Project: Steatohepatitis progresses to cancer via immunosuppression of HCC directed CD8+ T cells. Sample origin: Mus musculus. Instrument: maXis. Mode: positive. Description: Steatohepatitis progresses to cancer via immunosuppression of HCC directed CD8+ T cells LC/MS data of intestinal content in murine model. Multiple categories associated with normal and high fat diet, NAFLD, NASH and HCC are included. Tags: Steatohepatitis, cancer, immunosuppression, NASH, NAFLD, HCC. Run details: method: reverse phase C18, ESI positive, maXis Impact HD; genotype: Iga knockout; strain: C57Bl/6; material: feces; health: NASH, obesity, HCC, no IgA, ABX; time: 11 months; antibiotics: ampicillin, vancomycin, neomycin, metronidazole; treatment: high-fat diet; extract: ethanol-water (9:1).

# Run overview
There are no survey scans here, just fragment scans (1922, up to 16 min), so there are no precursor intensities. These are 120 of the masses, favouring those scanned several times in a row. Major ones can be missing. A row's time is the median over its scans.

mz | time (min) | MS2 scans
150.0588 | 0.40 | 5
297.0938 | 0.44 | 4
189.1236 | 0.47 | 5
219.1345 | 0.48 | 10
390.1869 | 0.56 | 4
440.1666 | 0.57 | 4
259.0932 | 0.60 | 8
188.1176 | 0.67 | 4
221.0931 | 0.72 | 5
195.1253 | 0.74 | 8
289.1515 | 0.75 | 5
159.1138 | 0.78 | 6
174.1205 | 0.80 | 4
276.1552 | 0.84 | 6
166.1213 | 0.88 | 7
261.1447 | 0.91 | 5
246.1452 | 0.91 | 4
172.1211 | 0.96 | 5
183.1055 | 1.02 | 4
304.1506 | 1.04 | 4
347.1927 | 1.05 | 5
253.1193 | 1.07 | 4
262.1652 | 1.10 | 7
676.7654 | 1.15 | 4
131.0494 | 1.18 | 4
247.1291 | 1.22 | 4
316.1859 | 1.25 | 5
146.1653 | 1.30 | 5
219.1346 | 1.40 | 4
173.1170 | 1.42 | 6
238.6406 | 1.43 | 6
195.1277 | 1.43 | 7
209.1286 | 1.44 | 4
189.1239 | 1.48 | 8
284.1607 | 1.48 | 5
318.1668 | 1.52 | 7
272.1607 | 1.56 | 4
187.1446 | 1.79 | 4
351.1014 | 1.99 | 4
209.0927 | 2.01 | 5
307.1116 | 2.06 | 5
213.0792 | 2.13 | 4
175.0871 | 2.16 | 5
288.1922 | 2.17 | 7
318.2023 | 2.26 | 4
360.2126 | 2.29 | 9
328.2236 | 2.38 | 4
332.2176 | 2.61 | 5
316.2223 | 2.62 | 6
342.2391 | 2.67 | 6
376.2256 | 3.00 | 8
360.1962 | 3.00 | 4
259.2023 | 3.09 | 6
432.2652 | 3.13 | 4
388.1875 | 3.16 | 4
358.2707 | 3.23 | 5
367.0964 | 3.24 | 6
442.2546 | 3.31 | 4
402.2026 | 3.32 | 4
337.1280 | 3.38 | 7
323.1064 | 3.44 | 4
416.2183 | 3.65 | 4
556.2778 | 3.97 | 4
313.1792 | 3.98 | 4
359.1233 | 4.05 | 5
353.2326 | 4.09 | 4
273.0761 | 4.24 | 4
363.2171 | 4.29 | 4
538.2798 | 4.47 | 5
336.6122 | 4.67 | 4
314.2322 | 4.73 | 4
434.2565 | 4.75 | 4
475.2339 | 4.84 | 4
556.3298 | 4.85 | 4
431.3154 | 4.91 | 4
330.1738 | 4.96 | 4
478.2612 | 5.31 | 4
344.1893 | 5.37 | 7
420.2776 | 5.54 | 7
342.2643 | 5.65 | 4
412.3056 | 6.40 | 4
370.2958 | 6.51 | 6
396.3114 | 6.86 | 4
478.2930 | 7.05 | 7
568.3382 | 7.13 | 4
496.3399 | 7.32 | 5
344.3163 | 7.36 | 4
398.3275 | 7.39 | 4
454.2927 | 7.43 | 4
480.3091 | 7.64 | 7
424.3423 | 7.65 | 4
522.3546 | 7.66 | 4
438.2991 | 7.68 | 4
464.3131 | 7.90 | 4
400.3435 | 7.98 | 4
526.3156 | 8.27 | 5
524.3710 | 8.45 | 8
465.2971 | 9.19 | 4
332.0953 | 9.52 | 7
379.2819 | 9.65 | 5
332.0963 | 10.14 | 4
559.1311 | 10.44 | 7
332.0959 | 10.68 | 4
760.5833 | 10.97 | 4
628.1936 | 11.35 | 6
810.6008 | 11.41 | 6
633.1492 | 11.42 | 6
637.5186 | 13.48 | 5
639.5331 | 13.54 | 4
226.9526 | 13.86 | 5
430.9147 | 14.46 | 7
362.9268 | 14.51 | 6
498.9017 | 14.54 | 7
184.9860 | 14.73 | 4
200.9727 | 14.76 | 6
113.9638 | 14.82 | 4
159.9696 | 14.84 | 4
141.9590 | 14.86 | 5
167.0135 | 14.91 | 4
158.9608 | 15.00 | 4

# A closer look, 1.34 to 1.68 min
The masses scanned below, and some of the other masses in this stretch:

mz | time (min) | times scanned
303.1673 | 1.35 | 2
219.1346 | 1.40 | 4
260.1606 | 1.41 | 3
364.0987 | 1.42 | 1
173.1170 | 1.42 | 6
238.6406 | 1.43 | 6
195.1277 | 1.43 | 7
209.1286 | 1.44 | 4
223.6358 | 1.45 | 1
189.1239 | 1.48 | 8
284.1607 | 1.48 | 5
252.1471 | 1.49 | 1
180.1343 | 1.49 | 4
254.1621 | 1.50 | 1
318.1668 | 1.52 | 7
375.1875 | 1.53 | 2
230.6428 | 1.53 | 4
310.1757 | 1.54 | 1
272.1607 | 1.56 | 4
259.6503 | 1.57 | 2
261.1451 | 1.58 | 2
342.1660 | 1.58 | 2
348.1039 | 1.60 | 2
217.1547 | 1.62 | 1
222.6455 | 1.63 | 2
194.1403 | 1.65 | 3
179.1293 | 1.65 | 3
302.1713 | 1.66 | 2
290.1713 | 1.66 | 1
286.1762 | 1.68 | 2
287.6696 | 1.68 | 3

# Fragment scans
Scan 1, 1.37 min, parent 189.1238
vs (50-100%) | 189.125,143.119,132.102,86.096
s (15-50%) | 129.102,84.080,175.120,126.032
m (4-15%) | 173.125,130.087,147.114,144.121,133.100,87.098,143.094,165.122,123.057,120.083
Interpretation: C8H17N2O3+; most likely C8H16N2O3 as [M+H]+. No structure assigned. Likely class: Carboxylic acids and derivatives.
Ranked candidates for C8H16N2O3 [M+H]+:
  Gly-Ile, CCC(C)C(NC(=O)CN)C(=O)O: 0.08
  Gly-Leu, CC(C)CC(NC(=O)CN)C(=O)O: 0.07
  not listed: 0.85
Peaks:
  84.080 C5H10N+
  86.096 C5H12N+
  123.057 C6H7N2O+
  129.102 C6H13N2O+
  130.087 C6H12NO2+
  132.102 C6H14NO2+
  143.119 C7H15N2O+
  147.114 C6H15N2O2+
  189.125 C8H17N2O3+ precursor

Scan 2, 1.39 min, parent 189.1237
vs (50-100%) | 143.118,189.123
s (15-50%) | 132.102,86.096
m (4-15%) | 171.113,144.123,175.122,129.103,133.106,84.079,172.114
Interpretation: Composition C8H17N2O3+; not identified further. Likely class: Carboxylic acids and derivatives.
Peaks:
  84.079 C5H10N+
  86.096 C5H12N+
  129.103 C6H13N2O+
  132.102 C6H14NO2+
  143.118 C7H15N2O+
  171.113 C8H15N2O2+
  189.123 C8H17N2O3+ precursor

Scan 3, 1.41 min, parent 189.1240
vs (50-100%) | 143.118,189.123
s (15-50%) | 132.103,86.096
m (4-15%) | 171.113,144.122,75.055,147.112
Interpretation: Composition C8H17N2O3+; not identified further.
Peaks:
  75.055 C2H7N2O+
  86.096 C5H12N+
  132.103 C6H14NO2+
  143.118 C7H15N2O+
  147.112 C6H15N2O2+
  171.113 C8H15N2O2+
  189.123 C8H17N2O3+ precursor

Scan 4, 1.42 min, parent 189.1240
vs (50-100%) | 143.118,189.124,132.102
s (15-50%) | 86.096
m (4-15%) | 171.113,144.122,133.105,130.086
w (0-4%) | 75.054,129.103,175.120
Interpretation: Composition C8H17N2O3+; not identified further.
Peaks:
  86.096 C5H12N+
  130.086 C6H12NO2+
  132.102 C6H14NO2+
  143.118 C7H15N2O+
  171.113 C8H15N2O2+
  189.124 C8H17N2O3+ precursor

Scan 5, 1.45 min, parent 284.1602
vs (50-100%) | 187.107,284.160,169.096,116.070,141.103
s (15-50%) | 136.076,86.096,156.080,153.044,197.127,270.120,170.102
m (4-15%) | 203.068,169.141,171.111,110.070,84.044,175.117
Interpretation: C13H22N3O4+; most likely C13H21N3O4 as [M+H]+. No structure assigned. This scan alone may not settle the call.
Peaks:
  84.044 C4H6NO+
  86.096 C5H12N+
  110.070 C5H8N3+
  116.070 C5H10NO2+
  136.076 C8H10NO+
  141.103 C7H13N2O+
  156.080 C11H10N+
  169.096 C8H13N2O2+
  171.111 C8H15N2O2+
  187.107 C8H15N2O3+
  197.127 C10H17N2O2+
  284.160 C13H22N3O4+ precursor

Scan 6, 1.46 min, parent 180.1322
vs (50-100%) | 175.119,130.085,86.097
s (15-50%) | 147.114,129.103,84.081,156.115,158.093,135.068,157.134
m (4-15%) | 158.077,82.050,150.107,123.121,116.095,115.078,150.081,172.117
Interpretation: No confident match or formula.

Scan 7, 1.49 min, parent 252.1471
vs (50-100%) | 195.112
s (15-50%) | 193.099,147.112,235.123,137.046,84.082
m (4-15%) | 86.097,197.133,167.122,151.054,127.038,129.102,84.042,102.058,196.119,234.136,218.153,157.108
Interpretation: Fragments with one fitting formula: 86.097 C5H12N+, 84.082 C5H10N+. Possible markers: 84.082 (lysine or pipecolate immonium).

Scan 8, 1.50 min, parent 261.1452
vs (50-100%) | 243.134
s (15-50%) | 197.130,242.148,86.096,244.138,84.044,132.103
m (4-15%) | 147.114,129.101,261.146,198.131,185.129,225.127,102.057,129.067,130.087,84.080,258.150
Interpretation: C11H21N2O5+; most likely C11H20N2O5 as [M+H]+. No structure assigned. Likely class: Carboxylic acids and derivatives.
Ranked candidates for C11H20N2O5 [M+H]+:
  Glu-Leu, CC(C)CC(NC(=O)C(N)CCC(=O)O)C(=O)O: 0.17
  glutamylisoleucine, CCC(C)C(NC(=O)C(N)CCC(=O)O)C(=O)O: 0.14
  gamma-Glutamylleucine, CC(C)CC(NC(=O)CCC(N)C(=O)O)C(=O)O: 0.05
  not listed: 0.64
Peaks:
  84.044 C4H6NO+
  84.080 C5H10N+
  86.096 C5H12N+
  129.067 C5H9N2O2+
  129.101 C6H13N2O+
  130.087 C6H12NO2+
  132.103 C6H14NO2+
  147.114 C6H15N2O2+
  185.129 C9H17N2O2+
  197.130 C10H17N2O2+
  243.134 C11H19N2O4+
  261.146 C11H21N2O5+ precursor

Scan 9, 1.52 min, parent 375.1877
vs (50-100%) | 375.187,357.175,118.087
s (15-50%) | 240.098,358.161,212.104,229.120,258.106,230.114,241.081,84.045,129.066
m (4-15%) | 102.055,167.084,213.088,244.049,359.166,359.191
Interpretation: Tentatively Gln-Glu-Val, CC(C)C(NC(=O)C(CCC(=O)O)NC(=O)C(N)CCC(N)=O)C(=O)O or a related isomer (C15H26N4O7, [M+H]+).
Ranked candidates for C15H26N4O7 [M+H]+:
  Gln-Glu-Val, CC(C)C(NC(=O)C(CCC(=O)O)NC(=O)C(N)CCC(N)=O)C(=O)O: 0.35
  Glu-Gln-Val, CC(C)C(NC(=O)C(CCC(N)=O)NC(=O)C(N)CCC(=O)O)C(=O)O: 0.09
  not listed: 0.56
Peaks:
  84.045 C4H6NO+
  102.055 C4H8NO2+
  118.087 C5H12NO2+
  129.066 C5H9N2O2+
  167.084 C13H11+
  212.104 C9H14N3O3+
  213.088 C9H13N2O4+
  229.120 C10H17N2O4+
  230.114 C9H16N3O4+
  240.098 C10H14N3O4+
  241.081 C10H13N2O5+
  258.106 C10H16N3O5+
  357.175 C15H25N4O6+
  358.161 C15H24N3O7+
  375.187 C15H27N4O7+ precursor

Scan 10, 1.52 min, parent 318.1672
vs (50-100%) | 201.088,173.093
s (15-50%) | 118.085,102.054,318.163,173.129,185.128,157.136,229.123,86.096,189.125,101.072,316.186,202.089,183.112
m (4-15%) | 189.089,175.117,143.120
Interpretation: C13H24N3O6+; most likely C13H23N3O6 as [M+H]+. No structure assigned.
Peaks:
  86.096 C5H12N+
  101.072 C4H9N2O+
  102.054 C4H8NO2+
  118.085 C5H12NO2+
  173.093 C7H13N2O3+
  173.129 C8H17N2O2+
  183.112 C9H15N2O2+
  185.128 C9H17N2O2+
  189.125 C8H17N2O3+
  201.088 C8H13N2O4+
  318.163 C13H24N3O6+ precursor

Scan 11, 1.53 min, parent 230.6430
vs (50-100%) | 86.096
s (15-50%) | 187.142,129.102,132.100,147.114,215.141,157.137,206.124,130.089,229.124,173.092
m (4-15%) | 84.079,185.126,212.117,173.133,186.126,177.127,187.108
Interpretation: Unknown.

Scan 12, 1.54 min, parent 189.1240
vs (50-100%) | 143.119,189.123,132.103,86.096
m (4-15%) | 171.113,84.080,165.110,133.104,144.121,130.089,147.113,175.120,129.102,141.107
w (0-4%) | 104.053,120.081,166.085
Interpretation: Composition C8H17N2O3+; not identified further. Likely class: Carboxylic acids and derivatives.
Peaks:
  84.080 C5H10N+
  86.096 C5H12N+
  129.102 C6H13N2O+
  132.103 C6H14NO2+
  143.119 C7H15N2O+
  147.113 C6H15N2O2+
  171.113 C8H15N2O2+
  189.123 C8H17N2O3+ precursor

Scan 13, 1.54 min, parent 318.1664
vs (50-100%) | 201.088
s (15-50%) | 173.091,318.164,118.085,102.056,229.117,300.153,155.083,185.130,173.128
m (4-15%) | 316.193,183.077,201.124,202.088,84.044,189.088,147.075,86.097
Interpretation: C13H24N3O6+; most likely C13H23N3O6 as [M+H]+. No structure assigned.
Peaks:
  84.044 C4H6NO+
  86.097 C5H12N+
  102.056 C4H8NO2+
  118.085 C5H12NO2+
  147.075 C5H11N2O3+
  155.083 C7H11N2O2+
  173.091 C7H13N2O3+
  173.128 C8H17N2O2+
  183.077 C8H11N2O3+
  185.130 C9H17N2O2+
  189.088 C7H13N2O4+
  201.088 C8H13N2O4+
  201.124 C9H17N2O3+
  202.088 C12H12NO2+
  229.117 C10H17N2O4+
  300.153 C13H22N3O5+
  318.164 C13H24N3O6+ precursor

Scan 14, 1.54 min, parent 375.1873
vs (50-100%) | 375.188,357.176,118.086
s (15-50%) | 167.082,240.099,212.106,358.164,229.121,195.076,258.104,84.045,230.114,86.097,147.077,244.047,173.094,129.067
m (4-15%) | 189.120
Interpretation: Tentatively Gln-Glu-Val, CC(C)C(NC(=O)C(CCC(=O)O)NC(=O)C(N)CCC(N)=O)C(=O)O or a related isomer (C15H26N4O7, [M+H]+).
Ranked candidates for C15H26N4O7 [M+H]+:
  Gln-Glu-Val, CC(C)C(NC(=O)C(CCC(=O)O)NC(=O)C(N)CCC(N)=O)C(=O)O: 0.35
  Glu-Gln-Val, CC(C)C(NC(=O)C(CCC(N)=O)NC(=O)C(N)CCC(=O)O)C(=O)O: 0.09
  not listed: 0.56
Peaks:
  84.045 C4H6NO+
  86.097 C5H12N+
  118.086 C5H12NO2+
  129.067 C5H9N2O2+
  147.077 C5H11N2O3+
  167.082 C8H11N2O2+
  195.076 C9H11N2O3+
  230.114 C9H16N3O4+
  244.047 C9H10NO7+
  357.176 C15H25N4O6+
  358.164 C15H24N3O7+
  375.188 C15H27N4O7+ precursor

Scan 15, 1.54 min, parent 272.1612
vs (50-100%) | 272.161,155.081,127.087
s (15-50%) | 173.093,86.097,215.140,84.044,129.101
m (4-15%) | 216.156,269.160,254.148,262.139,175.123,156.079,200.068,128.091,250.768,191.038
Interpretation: Tentatively Gly-Pro-Val, CC(C)C(NC(=O)C1CCCN1C(=O)CN)C(=O)O or a related isomer (C12H21N3O4, [M+H]+). This scan alone may not settle the call.
Peaks:
  84.044 C4H6NO+
  86.097 C5H12N+
  127.087 C6H11N2O+
  129.101 C6H13N2O+
  155.081 C7H11N2O2+
  173.093 C7H13N2O3+
  175.123 C11H15N2+
  200.068 C7H10N3O4+
  215.140 C10H19N2O3+
  254.148 C12H20N3O3+
  272.161 C12H22N3O4+ precursor

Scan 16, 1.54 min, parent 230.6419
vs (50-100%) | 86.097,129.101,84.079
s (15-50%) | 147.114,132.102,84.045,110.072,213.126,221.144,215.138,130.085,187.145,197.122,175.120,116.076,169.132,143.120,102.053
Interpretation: Unknown.

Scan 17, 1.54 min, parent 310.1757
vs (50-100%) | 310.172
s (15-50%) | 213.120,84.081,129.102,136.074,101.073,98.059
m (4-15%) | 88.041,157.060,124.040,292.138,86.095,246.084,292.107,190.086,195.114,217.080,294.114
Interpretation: Composition C15H24N3O4+; not identified further. This scan alone may not settle the call.

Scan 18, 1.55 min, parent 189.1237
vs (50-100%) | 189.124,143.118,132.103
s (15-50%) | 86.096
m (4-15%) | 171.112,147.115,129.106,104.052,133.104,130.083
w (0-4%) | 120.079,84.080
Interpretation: Composition C8H17N2O3+; not identified further. Likely class: Carboxylic acids and derivatives.
Peaks:
  84.080 C5H10N+
  86.096 C5H12N+
  132.103 C6H14NO2+
  143.118 C7H15N2O+
  171.112 C8H15N2O2+
  189.124 C8H17N2O3+ precursor

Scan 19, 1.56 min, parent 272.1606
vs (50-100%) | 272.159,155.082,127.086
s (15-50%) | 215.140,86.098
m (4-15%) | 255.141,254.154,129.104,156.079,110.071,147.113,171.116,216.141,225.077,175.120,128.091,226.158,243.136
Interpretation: Tentatively Gly-Pro-Val, CC(C)C(NC(=O)C1CCCN1C(=O)CN)C(=O)O or a related isomer (C12H21N3O4, [M+H]+).
Peaks:
  86.098 C5H12N+
  110.071 C5H8N3+
  127.086 C6H11N2O+
  129.104 C6H13N2O+
  147.113 C6H15N2O2+
  155.082 C7H11N2O2+
  215.140 C10H19N2O3+
  243.136 C11H19N2O4+
  272.159 C12H22N3O4+ precursor

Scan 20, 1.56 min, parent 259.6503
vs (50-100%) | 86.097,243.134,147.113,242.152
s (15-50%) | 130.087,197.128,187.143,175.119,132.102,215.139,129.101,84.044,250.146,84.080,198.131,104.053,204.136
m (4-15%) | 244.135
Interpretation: Not annotated.

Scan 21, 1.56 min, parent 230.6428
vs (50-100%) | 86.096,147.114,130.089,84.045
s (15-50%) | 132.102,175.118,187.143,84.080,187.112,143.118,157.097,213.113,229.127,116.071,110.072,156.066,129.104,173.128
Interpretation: No confident match or formula.

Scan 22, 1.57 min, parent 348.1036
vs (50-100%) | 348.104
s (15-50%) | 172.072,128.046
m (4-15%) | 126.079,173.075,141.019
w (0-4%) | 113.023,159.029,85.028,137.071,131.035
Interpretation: Tentatively Cc1ncc([N+](=O)[O-])n1CCOC1OC(C(=O)O)C(O)C(O)C1O or a related isomer (C12H17N3O9, [M+H]+). Likely class: Organooxygen compounds.
Peaks:
  85.028 C4H5O2+
  113.023 C5H5O3+
  128.046 C4H6N3O2+
  141.019 C6H5O4+
  159.029 C6H7O5+
  172.072 C6H10N3O3+
  348.104 C12H18N3O9+ precursor

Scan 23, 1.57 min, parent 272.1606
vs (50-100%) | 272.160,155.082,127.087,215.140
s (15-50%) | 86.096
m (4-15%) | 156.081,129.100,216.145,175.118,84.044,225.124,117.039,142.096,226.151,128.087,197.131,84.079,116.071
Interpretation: Likely Gly-Pro-Val, CC(C)C(NC(=O)C1CCCN1C(=O)CN)C(=O)O or a close isomer (C12H21N3O4, [M+H]+).
Peaks:
  84.044 C4H6NO+
  84.079 C5H10N+
  86.096 C5H12N+
  116.071 C5H10NO2+
  127.087 C6H11N2O+
  142.096 C6H12N3O+
  155.082 C7H11N2O2+
  156.081 C11H10N+
  215.140 C10H19N2O3+
  225.124 C11H17N2O3+
  272.160 C12H22N3O4+ precursor

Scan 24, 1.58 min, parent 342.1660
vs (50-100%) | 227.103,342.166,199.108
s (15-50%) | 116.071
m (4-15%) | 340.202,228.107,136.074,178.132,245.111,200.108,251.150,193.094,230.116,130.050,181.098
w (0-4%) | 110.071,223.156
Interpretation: C15H24N3O6+; most likely C15H23N3O6 as [M+H]+. No structure assigned.
Ranked candidates for C15H23N3O6 [M+H]+:
  Pro-Glu-Pro, O=C(O)CCC(NC(=O)C1CCCN1)C(=O)N1CCCC1C(=O)O: 0.24
  not listed: 0.76
Peaks:
  116.071 C5H10NO2+
  130.050 C5H8NO3+
  136.074 C8H10NO+
  178.132 C10H16N3+
  181.098 C9H13N2O2+
  199.108 C9H15N2O3+
  200.108 C13H14NO+
  227.103 C10H15N2O4+
  230.116 C14H16NO2+
  245.111 C10H17N2O5+
  342.166 C15H24N3O6+ precursor

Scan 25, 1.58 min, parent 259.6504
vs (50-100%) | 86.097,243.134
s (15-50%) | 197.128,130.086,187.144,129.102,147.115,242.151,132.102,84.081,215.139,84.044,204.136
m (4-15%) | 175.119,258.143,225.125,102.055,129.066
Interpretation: Unknown.

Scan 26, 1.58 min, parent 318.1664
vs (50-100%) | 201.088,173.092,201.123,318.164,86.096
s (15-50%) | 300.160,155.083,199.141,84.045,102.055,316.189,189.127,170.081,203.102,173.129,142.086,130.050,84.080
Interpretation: Best ion formula, uncertain: C13H24N3O6+.
Ranked candidates for C13H23N3O6 [M+H]+:
  Ala-Glu-Val, CC(N)C(=O)NC(CCC(=O)O)C(=O)NC(C(=O)O)C(C)C: 0.10
  Glu-Ala-Val, CC(NC(=O)C(N)CCC(=O)O)C(=O)NC(C(=O)O)C(C)C: 0.05
  Val-Glu-Ala, CC(NC(=O)C(CCC(=O)O)NC(=O)C(N)C(C)C)C(=O)O: 0.03
  not listed: 0.82
Peaks:
  84.045 C4H6NO+
  84.080 C5H10N+
  86.096 C5H12N+
  102.055 C4H8NO2+
  130.050 C5H8NO3+
  142.086 C7H12NO2+
  155.083 C7H11N2O2+
  170.081 C8H12NO3+
  173.092 C7H13N2O3+
  173.129 C8H17N2O2+
  201.088 C8H13N2O4+
  201.123 C9H17N2O3+
  203.102 C8H15N2O4+
  318.164 C13H24N3O6+ precursor

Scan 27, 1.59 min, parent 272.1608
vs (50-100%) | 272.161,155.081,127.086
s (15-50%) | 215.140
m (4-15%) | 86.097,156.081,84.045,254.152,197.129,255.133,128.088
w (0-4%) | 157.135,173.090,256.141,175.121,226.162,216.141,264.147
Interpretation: Tentatively Gly-Pro-Val, CC(C)C(NC(=O)C1CCCN1C(=O)CN)C(=O)O or a related isomer (C12H21N3O4, [M+H]+).
Peaks:
  84.045 C4H6NO+
  86.097 C5H12N+
  127.086 C6H11N2O+
  155.081 C7H11N2O2+
  156.081 C11H10N+
  175.121 C11H15N2+
  197.129 C10H17N2O2+
  215.140 C10H19N2O3+
  254.152 C12H20N3O3+
  255.133 C12H19N2O4+
  272.161 C12H22N3O4+ precursor

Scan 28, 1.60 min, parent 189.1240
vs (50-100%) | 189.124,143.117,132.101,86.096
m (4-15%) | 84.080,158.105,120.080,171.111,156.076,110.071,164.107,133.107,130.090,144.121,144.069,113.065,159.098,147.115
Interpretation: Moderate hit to Gly-Leu, CC(C)CC(NC(=O)CN)C(=O)O; C8H16N2O3 as [M+H]+. The formula is firmer than the structure.
Peaks:
  86.096 C5H12N+
  132.101 C6H14NO2+
  143.117 C7H15N2O+
  171.111 C8H15N2O2+
  189.124 C8H17N2O3+ precursor

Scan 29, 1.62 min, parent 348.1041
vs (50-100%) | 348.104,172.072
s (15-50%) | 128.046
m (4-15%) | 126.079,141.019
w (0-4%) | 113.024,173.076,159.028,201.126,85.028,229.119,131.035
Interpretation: Tentatively Cc1ncc([N+](=O)[O-])n1CCOC1OC(C(=O)O)C(O)C(O)C1O or a related isomer (C12H17N3O9, [M+H]+). Likely class: Organooxygen compounds.
Peaks:
  113.024 C5H5O3+
  128.046 C4H6N3O2+
  141.019 C6H5O4+
  159.028 C6H7O5+
  172.072 C6H10N3O3+
  348.104 C12H18N3O9+ precursor

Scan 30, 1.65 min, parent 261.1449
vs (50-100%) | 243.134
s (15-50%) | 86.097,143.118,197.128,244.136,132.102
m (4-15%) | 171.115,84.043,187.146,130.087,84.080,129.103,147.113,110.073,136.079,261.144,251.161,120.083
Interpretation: C11H21N2O5+; most likely C11H20N2O5 as [M+H]+. No structure assigned. Likely class: Carboxylic acids and derivatives.
Ranked candidates for C11H20N2O5 [M+H]+:
  Glu-Leu, CC(C)CC(NC(=O)C(N)CCC(=O)O)C(=O)O: 0.08
  glutamylisoleucine, CCC(C)C(NC(=O)C(N)CCC(=O)O)C(=O)O: 0.06
  not listed: 0.86
Peaks:
  84.043 C4H6NO+
  84.080 C5H10N+
  86.097 C5H12N+
  129.103 C6H13N2O+
  130.087 C6H12NO2+
  132.102 C6H14NO2+
  143.118 C7H15N2O+
  147.113 C6H15N2O2+
  197.128 C10H17N2O2+
  243.134 C11H19N2O4+
  261.144 C11H21N2O5+ precursor

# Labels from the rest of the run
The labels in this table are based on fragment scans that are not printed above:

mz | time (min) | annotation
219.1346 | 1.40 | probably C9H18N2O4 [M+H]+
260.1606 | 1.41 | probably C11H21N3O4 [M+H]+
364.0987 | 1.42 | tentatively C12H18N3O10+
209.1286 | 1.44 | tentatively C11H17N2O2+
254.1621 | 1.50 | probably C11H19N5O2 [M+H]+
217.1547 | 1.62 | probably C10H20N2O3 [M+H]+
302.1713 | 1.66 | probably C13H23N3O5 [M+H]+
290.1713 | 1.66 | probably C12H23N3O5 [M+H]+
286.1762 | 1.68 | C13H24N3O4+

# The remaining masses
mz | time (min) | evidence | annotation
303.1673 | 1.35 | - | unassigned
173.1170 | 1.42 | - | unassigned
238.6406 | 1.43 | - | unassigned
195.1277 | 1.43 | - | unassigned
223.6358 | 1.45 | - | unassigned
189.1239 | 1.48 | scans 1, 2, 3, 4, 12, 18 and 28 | tentatively Gly-Leu or an isomer, C8H16N2O3 [M+H]+
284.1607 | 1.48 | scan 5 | probably C13H21N3O4 [M+H]+
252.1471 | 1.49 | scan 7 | unassigned
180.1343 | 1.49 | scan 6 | unassigned
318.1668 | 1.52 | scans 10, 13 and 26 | probably C13H23N3O6 [M+H]+
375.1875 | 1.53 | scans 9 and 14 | tentatively Gln-Glu-Val or an isomer, C15H26N4O7 [M+H]+
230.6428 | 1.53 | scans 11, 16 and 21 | unassigned
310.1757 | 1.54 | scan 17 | probably C15H24N3O4+
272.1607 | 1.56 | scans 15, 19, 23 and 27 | likely Gly-Pro-Val or an isomer, C12H21N3O4 [M+H]+
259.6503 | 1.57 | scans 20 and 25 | unassigned
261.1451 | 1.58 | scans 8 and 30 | probably C11H20N2O5 [M+H]+
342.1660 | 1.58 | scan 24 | probably C15H23N3O6 [M+H]+
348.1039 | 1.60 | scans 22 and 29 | tentatively Cc1ncc([N+](=O)[O-])n1CCOC1OC(C(=O)O)C(O)C(O)C1O or an isomer, C12H17N3O9 [M+H]+
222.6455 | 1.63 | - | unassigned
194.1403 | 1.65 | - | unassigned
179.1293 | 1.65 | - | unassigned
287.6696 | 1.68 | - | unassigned